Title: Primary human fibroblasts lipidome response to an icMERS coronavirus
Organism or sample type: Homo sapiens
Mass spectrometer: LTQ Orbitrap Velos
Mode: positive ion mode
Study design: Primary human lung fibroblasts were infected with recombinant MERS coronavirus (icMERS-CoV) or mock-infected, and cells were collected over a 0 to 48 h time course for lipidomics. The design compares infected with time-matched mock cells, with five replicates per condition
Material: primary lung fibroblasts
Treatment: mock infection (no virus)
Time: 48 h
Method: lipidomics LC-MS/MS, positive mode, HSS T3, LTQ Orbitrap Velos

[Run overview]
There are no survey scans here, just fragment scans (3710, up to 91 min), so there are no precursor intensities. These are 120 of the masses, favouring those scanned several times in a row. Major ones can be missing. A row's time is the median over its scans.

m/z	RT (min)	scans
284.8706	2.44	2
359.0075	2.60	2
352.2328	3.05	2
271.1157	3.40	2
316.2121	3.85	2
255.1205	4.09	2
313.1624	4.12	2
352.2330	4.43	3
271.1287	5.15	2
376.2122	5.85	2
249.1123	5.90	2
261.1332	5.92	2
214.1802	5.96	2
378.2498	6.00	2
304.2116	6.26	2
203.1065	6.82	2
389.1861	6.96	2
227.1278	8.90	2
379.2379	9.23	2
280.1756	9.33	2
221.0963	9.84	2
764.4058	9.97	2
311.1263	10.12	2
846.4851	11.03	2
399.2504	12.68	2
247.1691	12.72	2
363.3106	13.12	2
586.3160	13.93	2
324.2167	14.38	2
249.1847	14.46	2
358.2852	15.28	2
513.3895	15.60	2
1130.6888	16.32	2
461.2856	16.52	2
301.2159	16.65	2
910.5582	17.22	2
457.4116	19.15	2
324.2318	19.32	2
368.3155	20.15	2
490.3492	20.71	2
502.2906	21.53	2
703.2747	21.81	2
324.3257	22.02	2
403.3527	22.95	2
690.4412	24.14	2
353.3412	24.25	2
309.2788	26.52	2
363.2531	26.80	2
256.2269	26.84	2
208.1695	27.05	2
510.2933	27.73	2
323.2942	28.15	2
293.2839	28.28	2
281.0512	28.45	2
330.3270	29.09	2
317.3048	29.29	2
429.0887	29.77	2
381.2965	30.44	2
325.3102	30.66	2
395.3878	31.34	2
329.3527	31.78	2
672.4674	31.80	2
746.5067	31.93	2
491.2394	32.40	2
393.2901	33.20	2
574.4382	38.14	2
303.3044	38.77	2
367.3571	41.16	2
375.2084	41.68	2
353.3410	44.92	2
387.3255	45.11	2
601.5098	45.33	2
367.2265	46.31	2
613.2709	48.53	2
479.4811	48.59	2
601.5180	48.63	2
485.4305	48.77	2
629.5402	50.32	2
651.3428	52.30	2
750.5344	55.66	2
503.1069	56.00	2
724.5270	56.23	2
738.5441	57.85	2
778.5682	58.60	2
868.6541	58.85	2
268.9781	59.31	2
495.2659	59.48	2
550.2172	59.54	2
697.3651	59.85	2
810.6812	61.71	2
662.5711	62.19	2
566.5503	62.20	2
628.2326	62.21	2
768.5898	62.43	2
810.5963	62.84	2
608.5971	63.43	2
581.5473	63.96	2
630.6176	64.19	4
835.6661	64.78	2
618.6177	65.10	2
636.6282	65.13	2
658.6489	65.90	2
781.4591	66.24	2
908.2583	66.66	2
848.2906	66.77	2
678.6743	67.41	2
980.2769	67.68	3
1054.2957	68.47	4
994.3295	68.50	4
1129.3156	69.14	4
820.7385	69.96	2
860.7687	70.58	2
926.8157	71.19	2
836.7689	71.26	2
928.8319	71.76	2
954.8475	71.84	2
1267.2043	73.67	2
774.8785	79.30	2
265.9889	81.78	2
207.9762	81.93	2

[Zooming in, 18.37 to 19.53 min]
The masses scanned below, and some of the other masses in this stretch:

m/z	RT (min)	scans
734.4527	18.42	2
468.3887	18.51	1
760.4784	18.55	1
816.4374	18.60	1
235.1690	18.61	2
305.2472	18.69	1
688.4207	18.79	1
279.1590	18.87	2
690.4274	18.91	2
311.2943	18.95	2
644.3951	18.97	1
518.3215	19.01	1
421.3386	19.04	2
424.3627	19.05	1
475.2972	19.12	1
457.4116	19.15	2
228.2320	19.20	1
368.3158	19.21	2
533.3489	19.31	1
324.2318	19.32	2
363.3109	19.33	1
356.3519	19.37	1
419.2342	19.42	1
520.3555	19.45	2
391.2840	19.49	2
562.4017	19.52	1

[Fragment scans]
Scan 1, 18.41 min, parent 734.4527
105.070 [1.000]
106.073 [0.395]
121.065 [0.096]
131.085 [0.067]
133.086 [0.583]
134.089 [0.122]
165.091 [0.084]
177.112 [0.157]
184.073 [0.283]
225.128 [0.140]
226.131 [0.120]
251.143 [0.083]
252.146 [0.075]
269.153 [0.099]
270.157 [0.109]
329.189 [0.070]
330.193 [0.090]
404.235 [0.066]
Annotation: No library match. No confident formula. Low-mass fragments fit 133.086 C6H13O3+, 131.085 C10H11+, 121.065 C8H9O+, 105.070 C8H9+. Often a marker: 133.086 (polyethylene glycol unit); isomers are possible.

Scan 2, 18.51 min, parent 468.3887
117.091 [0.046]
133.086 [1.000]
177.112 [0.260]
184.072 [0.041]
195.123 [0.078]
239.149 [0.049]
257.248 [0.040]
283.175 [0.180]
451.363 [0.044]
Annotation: C24H54NO7+; most likely C24H50O7 as [M+NH4]+. No structure assigned. Class: Organooxygen compounds.
Annotated peaks: 117.091 = C6H13O2+ | 195.123 = C8H19O5+ | 239.149 = C10H23O6+ | 283.175 = C12H27O7+ | 451.363 = C24H51O7+ loss of NH3

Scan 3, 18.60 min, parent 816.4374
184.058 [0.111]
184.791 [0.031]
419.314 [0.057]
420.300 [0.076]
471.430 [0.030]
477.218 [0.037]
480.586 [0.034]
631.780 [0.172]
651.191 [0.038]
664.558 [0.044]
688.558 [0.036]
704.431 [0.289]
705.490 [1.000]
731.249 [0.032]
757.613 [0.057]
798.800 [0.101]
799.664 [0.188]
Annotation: Ion formula probably C51H60NO8+. What was isolated is the M+2 isotope of that ion.

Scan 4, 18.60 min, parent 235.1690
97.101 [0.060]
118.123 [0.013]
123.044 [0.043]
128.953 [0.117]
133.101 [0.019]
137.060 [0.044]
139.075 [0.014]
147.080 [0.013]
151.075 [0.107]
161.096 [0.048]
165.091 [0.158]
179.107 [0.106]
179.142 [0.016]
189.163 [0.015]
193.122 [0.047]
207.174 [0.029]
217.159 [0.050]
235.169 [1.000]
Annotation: C15H23O2+; most likely C15H22O2 as [M+H]+. No structure assigned.
Annotated peaks: 97.101 = C7H13+ | 123.044 = C7H7O2+ | 133.101 = C10H13+ | 137.060 = C8H9O2+ loss of C7H14 | 139.075 = C8H11O2+ loss of C7H12 | 147.080 = C10H11O+ loss of C5H12O | 151.075 = C9H11O2+ loss of C6H12 | 161.096 = C11H13O+ loss of C4H10O | 165.091 = C10H13O2+ loss of C5H10 | 179.107 = C11H15O2+ loss of C4H8 | 179.142 = C12H19O+ loss of C3H4O | 189.163 = C14H21+ loss of CH2O2 | 193.122 = C12H17O2+ loss of C3H6 | 207.174 = C14H23O+ loss of CO | 217.159 = C15H21O+ loss of H2O | 235.169 = C15H23O2+ (precursor)

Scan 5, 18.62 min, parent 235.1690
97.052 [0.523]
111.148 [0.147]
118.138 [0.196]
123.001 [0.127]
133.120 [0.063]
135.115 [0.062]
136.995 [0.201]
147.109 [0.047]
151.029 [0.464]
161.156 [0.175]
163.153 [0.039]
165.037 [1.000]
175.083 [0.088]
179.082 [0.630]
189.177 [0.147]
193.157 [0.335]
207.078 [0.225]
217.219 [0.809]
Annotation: The ion is C15H23O2+. A better scan would help confirm this. Much of the strong signal is not assigned to this ion.

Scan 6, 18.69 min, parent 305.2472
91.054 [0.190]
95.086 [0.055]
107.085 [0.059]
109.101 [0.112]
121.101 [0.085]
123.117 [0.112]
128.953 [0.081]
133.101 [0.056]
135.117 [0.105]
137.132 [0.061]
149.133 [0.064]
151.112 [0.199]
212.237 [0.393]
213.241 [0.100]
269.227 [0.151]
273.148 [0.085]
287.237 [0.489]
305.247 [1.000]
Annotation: C20H33O2+; most likely C20H32O2 as [M+H]+. No structure assigned.
Annotated peaks: 91.054 = C7H7+ | 95.086 = C7H11+ | 107.085 = C8H11+ | 109.101 = C8H13+ | 121.101 = C9H13+ | 123.117 = C9H15+ | 133.101 = C10H13+ | 135.117 = C10H15+ | 137.132 = C10H17+ | 149.133 = C11H17+ | 151.112 = C10H15O+ | 269.227 = C20H29+ loss of 2 H2O | 287.237 = C20H31O+ loss of H2O | 305.247 = C20H33O2+ (precursor)

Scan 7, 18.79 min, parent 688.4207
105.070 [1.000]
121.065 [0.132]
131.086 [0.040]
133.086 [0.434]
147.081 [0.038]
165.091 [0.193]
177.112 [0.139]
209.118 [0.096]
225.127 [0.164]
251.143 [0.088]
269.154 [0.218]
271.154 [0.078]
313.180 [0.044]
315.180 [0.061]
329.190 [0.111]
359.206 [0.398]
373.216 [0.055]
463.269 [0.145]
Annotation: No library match. Tentative formulas, best first: C42H58NO7+, score 0.42. Low-mass fragments fit 165.091 C10H13O2+, 133.086 C6H13O3+, 121.065 C8H9O+, 105.070 C8H9+. Often a marker: 133.086 (polyethylene glycol unit); isomers are possible.

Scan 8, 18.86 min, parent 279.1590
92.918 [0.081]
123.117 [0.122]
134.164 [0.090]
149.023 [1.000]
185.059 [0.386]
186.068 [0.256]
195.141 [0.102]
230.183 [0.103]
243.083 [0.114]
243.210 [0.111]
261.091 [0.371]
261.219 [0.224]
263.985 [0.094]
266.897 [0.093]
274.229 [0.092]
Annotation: Ion formula probably C16H23O4+.

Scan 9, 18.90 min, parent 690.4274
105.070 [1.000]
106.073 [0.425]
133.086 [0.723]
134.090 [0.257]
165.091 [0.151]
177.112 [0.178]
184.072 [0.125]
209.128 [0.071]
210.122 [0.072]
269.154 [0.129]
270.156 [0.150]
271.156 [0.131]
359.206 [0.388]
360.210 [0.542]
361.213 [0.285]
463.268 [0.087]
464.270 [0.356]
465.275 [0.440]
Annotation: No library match. No confident formula. Low-mass fragments fit 165.091 C10H13O2+, 133.086 C6H13O3+, 105.070 C8H9+. Often a marker: 133.086 (polyethylene glycol unit); isomers are possible.

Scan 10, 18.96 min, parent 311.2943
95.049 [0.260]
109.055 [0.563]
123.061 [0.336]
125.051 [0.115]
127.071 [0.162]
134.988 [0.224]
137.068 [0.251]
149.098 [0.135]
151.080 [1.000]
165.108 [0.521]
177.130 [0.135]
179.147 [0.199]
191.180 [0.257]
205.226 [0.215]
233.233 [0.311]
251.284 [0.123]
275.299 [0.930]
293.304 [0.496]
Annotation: Ion formula probably C20H39O2+. Much of the strong signal is not assigned to this ion.

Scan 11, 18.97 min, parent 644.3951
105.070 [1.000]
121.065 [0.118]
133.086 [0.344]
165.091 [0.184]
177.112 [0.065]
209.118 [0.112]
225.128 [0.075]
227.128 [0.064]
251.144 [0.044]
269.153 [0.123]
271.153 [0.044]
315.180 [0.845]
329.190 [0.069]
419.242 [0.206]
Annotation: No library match. Tentative formulas, best first: C40H54NO6+, score 0.30. Low-mass fragments fit 133.086 C6H13O3+, 121.065 C8H9O+, 105.070 C8H9+. Often a marker: 133.086 (polyethylene glycol unit); isomers are possible.

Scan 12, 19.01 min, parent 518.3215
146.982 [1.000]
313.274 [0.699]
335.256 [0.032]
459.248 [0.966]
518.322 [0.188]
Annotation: C24H50NNaO7P+; most likely C24H50NO7P as [M+Na]+. No structure assigned. Class: Glycerophospholipids.
Annotated peaks: 146.982 = C2H5NaO4P+ | 313.274 = C19H37O3+ | 459.248 = C21H41NaO7P+ loss of C3H9N | 518.322 = C24H50NNaO7P+ (precursor)

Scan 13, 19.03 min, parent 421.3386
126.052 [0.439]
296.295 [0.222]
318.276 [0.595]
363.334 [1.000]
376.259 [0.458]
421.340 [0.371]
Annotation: C23H46N2NaO3+; most likely C23H46N2O3 as [M+Na]+. No structure assigned.
Annotated peaks: 126.052 = C4H9NNaO2+ | 296.295 = C19H38NO+ | 318.276 = C19H37NNaO+ | 363.334 = C21H44N2NaO+ loss of C2H2O2 | 421.340 = C23H46N2NaO3+ (precursor)
Ranked candidates for C23H46N2O3 [M+Na]+: 0.45 pendecamaine, CCCCCCCCCCCCCCCC(=O)NCCC[N+](C)(C)CC(=O)[O-] | 0.55 not listed

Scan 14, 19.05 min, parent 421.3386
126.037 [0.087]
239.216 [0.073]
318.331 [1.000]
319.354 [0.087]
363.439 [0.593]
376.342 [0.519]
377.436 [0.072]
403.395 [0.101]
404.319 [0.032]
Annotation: Ion formula probably C23H46N2NaO3+. A better scan would help confirm this. Much of the strong signal is not assigned to this ion.

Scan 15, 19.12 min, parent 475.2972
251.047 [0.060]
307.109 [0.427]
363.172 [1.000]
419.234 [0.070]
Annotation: C28H44O4P+; most likely C28H43O4P as [M+H]+. No structure assigned. Class: Organic phosphoric acids and derivatives.
Annotated peaks: 251.047 = C12H12O4P+ | 307.109 = C16H20O4P+ | 363.172 = C20H28O4P+ | 419.234 = C24H36O4P+ loss of C4H8
Ranked candidates for C28H43O4P [M+H]+: 0.35 bis(2,4-ditert-butylphenyl) hydrogen phosphate, CC(C)(C)c1ccc(OP(=O)(O)Oc2ccc(C(C)(C)C)cc2C(C)(C)C)c(C(C)(C)C)c1 | 0.65 not listed

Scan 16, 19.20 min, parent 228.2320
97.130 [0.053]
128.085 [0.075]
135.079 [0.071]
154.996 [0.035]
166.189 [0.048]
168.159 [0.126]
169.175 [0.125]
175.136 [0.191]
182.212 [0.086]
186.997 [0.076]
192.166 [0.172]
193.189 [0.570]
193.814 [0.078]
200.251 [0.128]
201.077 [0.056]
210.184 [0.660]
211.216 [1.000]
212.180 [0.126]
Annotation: Ion formula probably C14H30NO+. Much of the strong signal is not assigned to this ion.

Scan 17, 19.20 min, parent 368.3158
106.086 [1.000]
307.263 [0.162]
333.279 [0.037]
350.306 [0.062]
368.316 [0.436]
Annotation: Tentatively the lipid FA 18:2 amide of diethanolamine (C22H41NO3, [M+H]+).
Annotated peaks: 106.086 = C4H12NO2+ | 307.263 = C20H35O2+ loss of C2H7NO | 350.306 = C22H40NO2+ loss of H2O | 368.316 = C22H42NO3+ (precursor)

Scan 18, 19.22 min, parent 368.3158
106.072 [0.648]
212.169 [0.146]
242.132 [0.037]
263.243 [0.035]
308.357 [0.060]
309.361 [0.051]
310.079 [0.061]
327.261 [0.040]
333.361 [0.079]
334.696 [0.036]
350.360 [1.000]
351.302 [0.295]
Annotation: The ion is C22H42NO3+. A better scan would help confirm this. Much of the strong signal is not assigned to this ion.

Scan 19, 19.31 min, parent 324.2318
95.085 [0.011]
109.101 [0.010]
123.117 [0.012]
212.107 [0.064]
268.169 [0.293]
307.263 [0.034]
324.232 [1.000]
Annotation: The ion is C22H30NO+.
Annotated peaks: 123.117 = C9H15+ | 212.107 = C14H14NO+ | 268.169 = C18H22NO+ loss of C4H8 | 324.232 = C22H30NO+ (precursor)

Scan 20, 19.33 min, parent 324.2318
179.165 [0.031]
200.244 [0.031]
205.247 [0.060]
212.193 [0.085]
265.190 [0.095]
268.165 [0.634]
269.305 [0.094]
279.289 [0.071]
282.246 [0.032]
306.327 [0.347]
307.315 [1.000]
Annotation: The ion is C22H30NO+. A better scan would help confirm this. Much of the strong signal is not assigned to this ion.

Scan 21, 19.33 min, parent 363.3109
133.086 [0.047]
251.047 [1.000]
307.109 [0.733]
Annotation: Ion formula probably C20H43O5+. A better scan would help confirm this. Much of the strong signal is not assigned to this ion.

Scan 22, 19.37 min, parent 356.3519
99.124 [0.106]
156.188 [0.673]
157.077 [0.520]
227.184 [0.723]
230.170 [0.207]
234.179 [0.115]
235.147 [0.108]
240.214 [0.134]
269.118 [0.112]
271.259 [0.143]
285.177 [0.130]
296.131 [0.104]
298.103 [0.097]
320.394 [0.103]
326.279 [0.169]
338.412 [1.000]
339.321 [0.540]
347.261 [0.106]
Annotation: Ion formula probably C22H46NO2+. Much of the strong signal is not assigned to this ion.

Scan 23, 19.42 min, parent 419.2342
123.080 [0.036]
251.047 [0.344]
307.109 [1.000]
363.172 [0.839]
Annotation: Tentatively CC(C)(C)c1ccc(OP(=O)(O)Oc2ccccc2C(C)(C)C)c(C(C)(C)C)c1 or a related isomer (C24H35O4P, [M+H]+). Class: Organic phosphoric acids and derivatives.
Annotated peaks: 251.047 = C12H12O4P+ | 307.109 = C16H20O4P+ | 363.172 = C20H28O4P+ loss of C4H8
Ranked candidates for C24H35O4P [M+H]+: 0.11 CC(C)(C)c1ccc(OP(=O)(O)Oc2ccccc2C(C)(C)C)c(C(C)(C)C)c1 | 0.05 CC(C)(C)c1ccc(OP(=O)(O)Oc2ccc(C(C)(C)C)cc2C(C)(C)C)cc1 (in silico) | 0.84 not listed

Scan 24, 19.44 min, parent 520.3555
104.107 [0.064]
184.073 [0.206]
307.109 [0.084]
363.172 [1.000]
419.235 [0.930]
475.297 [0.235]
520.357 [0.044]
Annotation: Ion formula probably C30H51NO4P+.
Annotated peaks: 184.073 = C5H15NO4P+ | 307.109 = C16H20O4P+ | 363.172 = C20H28O4P+ | 419.235 = C24H36O4P+ | 475.297 = C28H44O4P+ loss of C2H7N | 520.357 = C30H51NO4P+ (precursor)

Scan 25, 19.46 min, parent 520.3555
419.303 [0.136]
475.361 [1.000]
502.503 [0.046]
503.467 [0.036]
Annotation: Ion formula probably C30H51NO4P+. A better scan would help confirm this.

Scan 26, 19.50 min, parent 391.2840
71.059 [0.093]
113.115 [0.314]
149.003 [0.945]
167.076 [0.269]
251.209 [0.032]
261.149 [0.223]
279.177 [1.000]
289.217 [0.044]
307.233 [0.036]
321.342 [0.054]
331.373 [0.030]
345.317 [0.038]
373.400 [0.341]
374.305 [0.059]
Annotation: Ion formula probably C24H39O4+. Much of the strong signal is not assigned to this ion.

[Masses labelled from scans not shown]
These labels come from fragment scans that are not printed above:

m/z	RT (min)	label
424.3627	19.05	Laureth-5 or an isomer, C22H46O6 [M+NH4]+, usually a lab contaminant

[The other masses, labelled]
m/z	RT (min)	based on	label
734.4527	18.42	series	probably an ethoxylated polymer, one of a series with steps of C2H4O
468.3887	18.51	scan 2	probably C24H50O7 [M+NH4]+
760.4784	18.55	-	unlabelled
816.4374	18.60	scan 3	perhaps an isotope peak of C51H60NO8+
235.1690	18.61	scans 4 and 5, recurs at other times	probably C15H22O2 [M+H]+ (perhaps background, or a peak's tail)
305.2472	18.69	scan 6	probably C20H32O2 [M+H]+
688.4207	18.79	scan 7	unlabelled
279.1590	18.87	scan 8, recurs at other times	tentatively C16H23O4+ (perhaps background, or a peak's tail)
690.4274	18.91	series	probably an ethoxylated polymer, one of a series with steps of C2H4O
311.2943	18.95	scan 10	tentatively C20H39O2+ (the spectrum may be mixed)
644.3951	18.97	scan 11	unlabelled
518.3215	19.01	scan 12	probably C24H50NO7P [M+Na]+
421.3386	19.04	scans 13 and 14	probably C23H46N2O3 [M+Na]+
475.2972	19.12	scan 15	probably C28H43O4P [M+H]+
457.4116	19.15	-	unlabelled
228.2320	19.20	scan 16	tentatively C14H30NO+ (the spectrum may be mixed)
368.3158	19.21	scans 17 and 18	tentatively FA 18:2 amide of diethanolamine, C22H41NO3 [M+H]+, usually a lab contaminant
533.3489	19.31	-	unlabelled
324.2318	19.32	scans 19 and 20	C22H30NO+
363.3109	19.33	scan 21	tentatively C20H43O5+ (the spectrum may be mixed)
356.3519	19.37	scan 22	tentatively C22H46NO2+ (the spectrum may be mixed)
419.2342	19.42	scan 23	tentatively CC(C)(C)c1ccc(OP(=O)(O)Oc2ccccc2C(C)(C)C)c(C(C)(C)C)c1 or an isomer, C24H35O4P [M+H]+, usually a lab contaminant
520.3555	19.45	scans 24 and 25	tentatively C30H51NO4P+
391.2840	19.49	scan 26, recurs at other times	tentatively C24H39O4+ (the spectrum may be mixed) (perhaps background, or a peak's tail)
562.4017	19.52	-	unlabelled